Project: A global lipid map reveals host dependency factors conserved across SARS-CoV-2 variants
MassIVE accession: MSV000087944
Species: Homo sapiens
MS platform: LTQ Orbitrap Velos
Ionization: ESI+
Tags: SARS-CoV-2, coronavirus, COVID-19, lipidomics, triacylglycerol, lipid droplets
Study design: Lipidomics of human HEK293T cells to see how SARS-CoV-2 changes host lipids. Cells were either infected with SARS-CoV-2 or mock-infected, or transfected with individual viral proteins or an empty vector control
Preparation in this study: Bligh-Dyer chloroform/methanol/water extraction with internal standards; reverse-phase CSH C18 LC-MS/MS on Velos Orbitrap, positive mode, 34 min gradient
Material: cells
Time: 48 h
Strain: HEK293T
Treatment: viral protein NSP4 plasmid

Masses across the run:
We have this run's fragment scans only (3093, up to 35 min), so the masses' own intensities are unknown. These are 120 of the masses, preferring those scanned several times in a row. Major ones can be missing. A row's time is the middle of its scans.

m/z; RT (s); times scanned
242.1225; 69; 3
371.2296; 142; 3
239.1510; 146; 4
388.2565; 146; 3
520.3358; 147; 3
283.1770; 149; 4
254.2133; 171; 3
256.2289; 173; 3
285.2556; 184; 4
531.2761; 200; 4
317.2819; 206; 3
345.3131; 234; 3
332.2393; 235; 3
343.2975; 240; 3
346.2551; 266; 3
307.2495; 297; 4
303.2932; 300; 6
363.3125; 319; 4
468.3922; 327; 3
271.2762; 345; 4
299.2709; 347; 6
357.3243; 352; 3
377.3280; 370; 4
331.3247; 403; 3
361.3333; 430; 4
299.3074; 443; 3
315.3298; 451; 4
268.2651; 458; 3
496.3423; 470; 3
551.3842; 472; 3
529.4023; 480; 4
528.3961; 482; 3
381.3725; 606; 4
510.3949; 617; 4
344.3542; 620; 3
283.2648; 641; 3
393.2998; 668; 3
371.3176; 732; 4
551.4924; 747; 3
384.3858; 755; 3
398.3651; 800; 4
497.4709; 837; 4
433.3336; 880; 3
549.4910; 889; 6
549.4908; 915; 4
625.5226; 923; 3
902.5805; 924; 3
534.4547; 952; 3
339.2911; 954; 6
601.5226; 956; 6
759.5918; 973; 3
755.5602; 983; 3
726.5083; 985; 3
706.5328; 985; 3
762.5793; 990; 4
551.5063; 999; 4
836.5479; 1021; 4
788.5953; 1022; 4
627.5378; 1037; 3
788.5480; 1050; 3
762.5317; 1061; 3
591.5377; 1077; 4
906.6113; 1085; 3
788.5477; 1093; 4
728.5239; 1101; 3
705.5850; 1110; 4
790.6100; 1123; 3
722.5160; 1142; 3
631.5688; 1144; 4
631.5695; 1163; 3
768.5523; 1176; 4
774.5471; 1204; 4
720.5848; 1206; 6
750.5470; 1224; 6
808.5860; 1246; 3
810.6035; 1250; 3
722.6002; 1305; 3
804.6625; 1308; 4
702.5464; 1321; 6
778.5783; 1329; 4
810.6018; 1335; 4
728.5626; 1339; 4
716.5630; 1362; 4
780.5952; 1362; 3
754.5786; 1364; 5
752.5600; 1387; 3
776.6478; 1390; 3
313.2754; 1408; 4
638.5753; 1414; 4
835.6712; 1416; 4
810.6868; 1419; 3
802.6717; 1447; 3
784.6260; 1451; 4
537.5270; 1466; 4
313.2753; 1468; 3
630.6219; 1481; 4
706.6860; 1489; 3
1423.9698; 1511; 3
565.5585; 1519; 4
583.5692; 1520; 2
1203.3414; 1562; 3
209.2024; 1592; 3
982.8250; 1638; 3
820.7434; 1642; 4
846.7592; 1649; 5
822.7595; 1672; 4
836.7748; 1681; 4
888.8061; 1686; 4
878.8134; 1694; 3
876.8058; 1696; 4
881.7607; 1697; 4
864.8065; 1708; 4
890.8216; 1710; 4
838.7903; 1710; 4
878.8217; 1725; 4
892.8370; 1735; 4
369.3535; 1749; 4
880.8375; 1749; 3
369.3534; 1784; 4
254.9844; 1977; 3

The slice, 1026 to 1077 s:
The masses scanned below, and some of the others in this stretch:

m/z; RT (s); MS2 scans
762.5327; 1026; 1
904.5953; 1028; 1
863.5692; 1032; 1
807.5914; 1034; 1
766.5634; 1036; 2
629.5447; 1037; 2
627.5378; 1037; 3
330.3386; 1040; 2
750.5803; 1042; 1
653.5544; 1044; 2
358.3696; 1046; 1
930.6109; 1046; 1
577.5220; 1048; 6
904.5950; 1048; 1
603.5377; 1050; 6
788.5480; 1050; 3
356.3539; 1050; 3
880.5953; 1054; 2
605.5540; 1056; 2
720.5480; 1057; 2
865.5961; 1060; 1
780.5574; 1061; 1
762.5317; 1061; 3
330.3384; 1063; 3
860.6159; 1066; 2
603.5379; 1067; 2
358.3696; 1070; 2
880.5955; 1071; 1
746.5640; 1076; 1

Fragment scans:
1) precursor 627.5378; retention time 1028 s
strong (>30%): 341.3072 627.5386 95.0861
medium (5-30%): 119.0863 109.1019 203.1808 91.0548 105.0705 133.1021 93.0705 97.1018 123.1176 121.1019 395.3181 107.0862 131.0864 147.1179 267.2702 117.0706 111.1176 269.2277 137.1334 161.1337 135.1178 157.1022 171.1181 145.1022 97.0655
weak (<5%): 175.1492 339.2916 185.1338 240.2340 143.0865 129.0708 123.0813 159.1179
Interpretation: Tentative composition C41H71O4+.
Assigned peaks:
- 91.0548 C7H7+
- 93.0705 C7H9+
- 95.0861 C7H11+
- 97.0655 C6H9O+
- 97.1018 C7H13+
- 105.0705 C8H9+
- 107.0862 C8H11+
- 109.1019 C8H13+
- 111.1176 C8H15+
- 117.0706 C9H9+
- 119.0863 C9H11+
- 121.1019 C9H13+
- 123.1176 C9H15+
- 131.0864 C10H11+
- 133.1021 C10H13+
- 135.1178 C10H15+
- 137.1334 C10H17+
- 145.1022 C11H13+
- 147.1179 C11H15+
- 157.1022 C12H13+
- 161.1337 C12H17+
- 171.1181 C13H15+
- 175.1492 C13H19+
- 185.1338 C14H17+
- 203.1808 C15H23+
- 267.2702 C18H35O+
- 269.2277 C20H29+
- 339.2916 C21H39O3+
- 341.3072 C21H41O3+
- 395.3181 C24H43O4+
- 627.5386 C41H71O4+ (precursor)

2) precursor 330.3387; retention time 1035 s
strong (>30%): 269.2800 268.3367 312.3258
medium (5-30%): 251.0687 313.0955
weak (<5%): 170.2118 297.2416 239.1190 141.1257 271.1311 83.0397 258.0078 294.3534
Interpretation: Tentative composition C20H44NO2+. Some main peaks are unassigned, so the spectrum may be mixed.

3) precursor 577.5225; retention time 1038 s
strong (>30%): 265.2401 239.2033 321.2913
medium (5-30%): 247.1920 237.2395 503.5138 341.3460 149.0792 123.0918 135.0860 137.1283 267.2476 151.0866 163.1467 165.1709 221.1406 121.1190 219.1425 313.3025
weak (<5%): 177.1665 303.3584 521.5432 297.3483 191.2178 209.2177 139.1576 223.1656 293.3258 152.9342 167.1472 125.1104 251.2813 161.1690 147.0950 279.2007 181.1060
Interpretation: Tentative composition C37H69O4+. A better scan would help confirm this. Some main peaks are unassigned, so the spectrum may be mixed.

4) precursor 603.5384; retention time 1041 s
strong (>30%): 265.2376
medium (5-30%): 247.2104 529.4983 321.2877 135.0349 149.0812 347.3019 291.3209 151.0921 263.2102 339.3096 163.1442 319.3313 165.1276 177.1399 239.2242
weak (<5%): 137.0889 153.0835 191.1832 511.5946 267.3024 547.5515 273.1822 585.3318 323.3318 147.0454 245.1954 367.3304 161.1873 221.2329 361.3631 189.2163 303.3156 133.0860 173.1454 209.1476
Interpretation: Tentative composition C39H71O4+. Some main peaks are unassigned, so the spectrum may be mixed.

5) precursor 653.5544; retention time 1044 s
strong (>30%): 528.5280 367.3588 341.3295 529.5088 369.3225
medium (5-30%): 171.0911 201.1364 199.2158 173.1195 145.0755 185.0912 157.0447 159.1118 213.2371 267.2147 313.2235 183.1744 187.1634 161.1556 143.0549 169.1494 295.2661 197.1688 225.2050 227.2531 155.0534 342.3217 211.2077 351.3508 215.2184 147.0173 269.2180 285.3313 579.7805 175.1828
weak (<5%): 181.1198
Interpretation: The ion is C43H73O4+. A better scan would help confirm this. Some main peaks are unassigned, so the spectrum may be mixed.

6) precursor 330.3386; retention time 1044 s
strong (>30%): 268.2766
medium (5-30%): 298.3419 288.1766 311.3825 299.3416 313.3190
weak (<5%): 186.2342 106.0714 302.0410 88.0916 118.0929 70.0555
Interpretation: The ion is C20H44NO2+.

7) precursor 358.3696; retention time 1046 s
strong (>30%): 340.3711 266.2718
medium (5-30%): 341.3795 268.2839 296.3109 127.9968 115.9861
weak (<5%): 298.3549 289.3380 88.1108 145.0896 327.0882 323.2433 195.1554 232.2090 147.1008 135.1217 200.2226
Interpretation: The ion is C22H48NO2+. A better scan would help confirm this. Some main peaks are unassigned, so the spectrum may be mixed.

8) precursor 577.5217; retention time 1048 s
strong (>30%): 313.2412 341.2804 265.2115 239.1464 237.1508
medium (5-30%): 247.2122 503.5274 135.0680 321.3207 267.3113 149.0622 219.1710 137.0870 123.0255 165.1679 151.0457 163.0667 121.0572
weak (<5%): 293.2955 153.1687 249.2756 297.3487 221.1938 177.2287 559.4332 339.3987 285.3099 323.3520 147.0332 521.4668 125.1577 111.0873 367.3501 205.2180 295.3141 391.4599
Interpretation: The ion is C37H69O4+. A better scan would help confirm this. Some main peaks are unassigned, so the spectrum may be mixed.

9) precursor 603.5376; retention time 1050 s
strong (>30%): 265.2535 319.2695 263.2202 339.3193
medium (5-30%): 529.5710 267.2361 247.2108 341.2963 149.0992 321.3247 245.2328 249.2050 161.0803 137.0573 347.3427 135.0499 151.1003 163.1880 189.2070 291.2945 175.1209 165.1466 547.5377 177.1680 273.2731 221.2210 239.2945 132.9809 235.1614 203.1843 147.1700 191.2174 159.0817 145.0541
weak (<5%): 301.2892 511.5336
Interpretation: Tentative composition C39H71O4+. Some main peaks are unassigned, so the spectrum may be mixed.

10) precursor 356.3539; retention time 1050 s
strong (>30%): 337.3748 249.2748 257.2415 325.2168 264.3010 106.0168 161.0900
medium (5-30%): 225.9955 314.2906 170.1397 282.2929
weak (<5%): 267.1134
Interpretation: Tentative composition C22H46NO2+. Some main peaks are unassigned, so the spectrum may be mixed.

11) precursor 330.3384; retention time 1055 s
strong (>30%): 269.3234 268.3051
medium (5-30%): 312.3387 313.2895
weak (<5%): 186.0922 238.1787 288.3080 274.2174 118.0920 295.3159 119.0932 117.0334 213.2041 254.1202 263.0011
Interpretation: The ion is C20H44NO2+. A better scan would help confirm this. Some main peaks are unassigned, so the spectrum may be mixed.

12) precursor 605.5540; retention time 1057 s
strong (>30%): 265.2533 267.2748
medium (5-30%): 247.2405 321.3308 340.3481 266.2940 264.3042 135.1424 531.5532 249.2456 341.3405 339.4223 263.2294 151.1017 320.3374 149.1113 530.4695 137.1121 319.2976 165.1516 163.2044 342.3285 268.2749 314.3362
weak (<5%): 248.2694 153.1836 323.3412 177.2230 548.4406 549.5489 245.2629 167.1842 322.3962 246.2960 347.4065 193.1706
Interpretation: Tentative composition C39H73O4+.

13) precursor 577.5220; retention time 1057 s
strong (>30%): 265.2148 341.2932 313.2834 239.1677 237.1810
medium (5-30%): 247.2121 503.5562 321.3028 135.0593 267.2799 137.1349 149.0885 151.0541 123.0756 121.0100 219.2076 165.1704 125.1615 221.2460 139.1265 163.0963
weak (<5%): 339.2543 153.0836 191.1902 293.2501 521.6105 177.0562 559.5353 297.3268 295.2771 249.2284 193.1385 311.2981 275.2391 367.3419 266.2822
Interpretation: Tentative composition C37H69O4+. A better scan would help confirm this. Some main peaks are unassigned, so the spectrum may be mixed.

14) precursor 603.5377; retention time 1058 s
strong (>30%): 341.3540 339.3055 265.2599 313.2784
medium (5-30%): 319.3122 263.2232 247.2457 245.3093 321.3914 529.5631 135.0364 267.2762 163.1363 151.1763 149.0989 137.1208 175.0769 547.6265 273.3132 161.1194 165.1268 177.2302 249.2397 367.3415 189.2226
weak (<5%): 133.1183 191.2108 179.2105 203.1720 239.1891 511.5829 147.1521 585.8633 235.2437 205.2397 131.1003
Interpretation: Tentative composition C39H71O4+. A better scan would help confirm this. Some main peaks are unassigned, so the spectrum may be mixed.

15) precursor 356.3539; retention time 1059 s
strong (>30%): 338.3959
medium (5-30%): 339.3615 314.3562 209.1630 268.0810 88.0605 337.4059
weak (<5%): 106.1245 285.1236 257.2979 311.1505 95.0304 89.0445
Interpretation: Tentative composition C22H46NO2+. Some main peaks are unassigned, so the spectrum may be mixed.

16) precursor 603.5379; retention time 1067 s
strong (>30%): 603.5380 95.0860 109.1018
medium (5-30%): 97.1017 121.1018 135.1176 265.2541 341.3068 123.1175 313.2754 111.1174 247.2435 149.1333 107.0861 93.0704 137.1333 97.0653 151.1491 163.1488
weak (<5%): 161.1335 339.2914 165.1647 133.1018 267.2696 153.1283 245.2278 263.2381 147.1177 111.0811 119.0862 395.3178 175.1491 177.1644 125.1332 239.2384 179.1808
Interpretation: Likely formula C39H72O5 ([M+H-H2O]+, ion C39H71O4+). Class: Glycerolipids.
Assigned peaks:
- 93.0704 C7H9+
- 95.0860 C7H11+
- 97.0653 C6H9O+
- 97.1017 C7H13+
- 107.0861 C8H11+
- 109.1018 C8H13+
- 111.0811 C7H11O+
- 111.1174 C8H15+
- 119.0862 C9H11+
- 121.1018 C9H13+
- 123.1175 C9H15+
- 125.1332 C9H17+
- 133.1018 C10H13+
- 135.1176 C10H15+
- 137.1333 C10H17+
- 147.1177 C11H15+
- 149.1333 C11H17+
- 151.1491 C11H19+
- 153.1283 C10H17O+
- 161.1335 C12H17+
- 163.1488 C12H19+
- 165.1647 C12H21+
- 175.1491 C13H19+
- 177.1644 C13H21+
- 179.1808 C13H23+
- 239.2384 C16H31O+
- 245.2278 C18H29+
- 247.2435 C18H31+
- 263.2381 C18H31O+
- 265.2541 C18H33O+
- 267.2696 C18H35O+
- 313.2754 C19H37O3+
- 339.2914 C21H39O3+
- 341.3068 C21H41O3+
- 395.3178 C24H43O4+
- 603.5380 C39H71O4+ (precursor)

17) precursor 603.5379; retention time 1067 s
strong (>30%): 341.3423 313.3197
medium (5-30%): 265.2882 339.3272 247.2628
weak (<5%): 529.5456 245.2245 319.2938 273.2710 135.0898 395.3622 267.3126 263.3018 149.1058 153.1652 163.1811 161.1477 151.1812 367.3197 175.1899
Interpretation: The ion is C39H71O4+. A better scan would help confirm this.

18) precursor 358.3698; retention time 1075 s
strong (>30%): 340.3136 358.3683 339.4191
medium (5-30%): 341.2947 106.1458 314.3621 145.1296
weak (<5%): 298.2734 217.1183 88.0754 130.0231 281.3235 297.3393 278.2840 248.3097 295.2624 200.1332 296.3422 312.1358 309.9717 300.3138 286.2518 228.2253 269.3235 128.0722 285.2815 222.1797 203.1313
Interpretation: Tentative composition C22H48NO2+.

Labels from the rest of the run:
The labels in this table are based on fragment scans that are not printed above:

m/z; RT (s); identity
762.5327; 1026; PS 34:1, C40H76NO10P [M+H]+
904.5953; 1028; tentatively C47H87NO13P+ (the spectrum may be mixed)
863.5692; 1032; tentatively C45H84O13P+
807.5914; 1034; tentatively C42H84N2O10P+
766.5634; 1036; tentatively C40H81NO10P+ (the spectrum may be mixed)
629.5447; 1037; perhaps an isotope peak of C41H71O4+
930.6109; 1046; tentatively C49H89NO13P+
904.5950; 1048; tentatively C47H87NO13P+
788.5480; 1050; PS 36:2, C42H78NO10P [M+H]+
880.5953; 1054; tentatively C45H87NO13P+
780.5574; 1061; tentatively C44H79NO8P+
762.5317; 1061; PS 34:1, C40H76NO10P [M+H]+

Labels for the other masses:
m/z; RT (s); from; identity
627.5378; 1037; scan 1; tentatively C41H71O4+
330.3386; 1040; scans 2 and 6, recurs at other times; tentatively C20H44NO2+ (the spectrum may be mixed) (perhaps background, or a peak's tail)
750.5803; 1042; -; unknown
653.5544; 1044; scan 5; probably C43H73O4+ (the spectrum may be mixed)
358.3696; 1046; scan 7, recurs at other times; probably C22H48NO2+ (the spectrum may be mixed) (perhaps background, or a peak's tail)
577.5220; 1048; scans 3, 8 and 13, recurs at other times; tentatively C37H69O4+ (the spectrum may be mixed) (perhaps background, or a peak's tail)
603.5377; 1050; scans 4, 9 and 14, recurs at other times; tentatively C39H71O4+ (the spectrum may be mixed) (perhaps background, or a peak's tail)
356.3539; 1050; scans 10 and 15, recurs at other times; tentatively C22H46NO2+ (the spectrum may be mixed) (perhaps background, or a peak's tail)
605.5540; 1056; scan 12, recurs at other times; tentatively C39H73O4+ (perhaps background, or a peak's tail)
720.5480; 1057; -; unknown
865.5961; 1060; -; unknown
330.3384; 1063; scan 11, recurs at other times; probably C20H44NO2+ (the spectrum may be mixed) (perhaps background, or a peak's tail)
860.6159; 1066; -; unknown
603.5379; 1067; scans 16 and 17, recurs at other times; probably C39H72O5 [M+H-H2O]+ (perhaps background, or a peak's tail)
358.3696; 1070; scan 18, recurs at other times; tentatively C22H48NO2+ (perhaps background, or a peak's tail)
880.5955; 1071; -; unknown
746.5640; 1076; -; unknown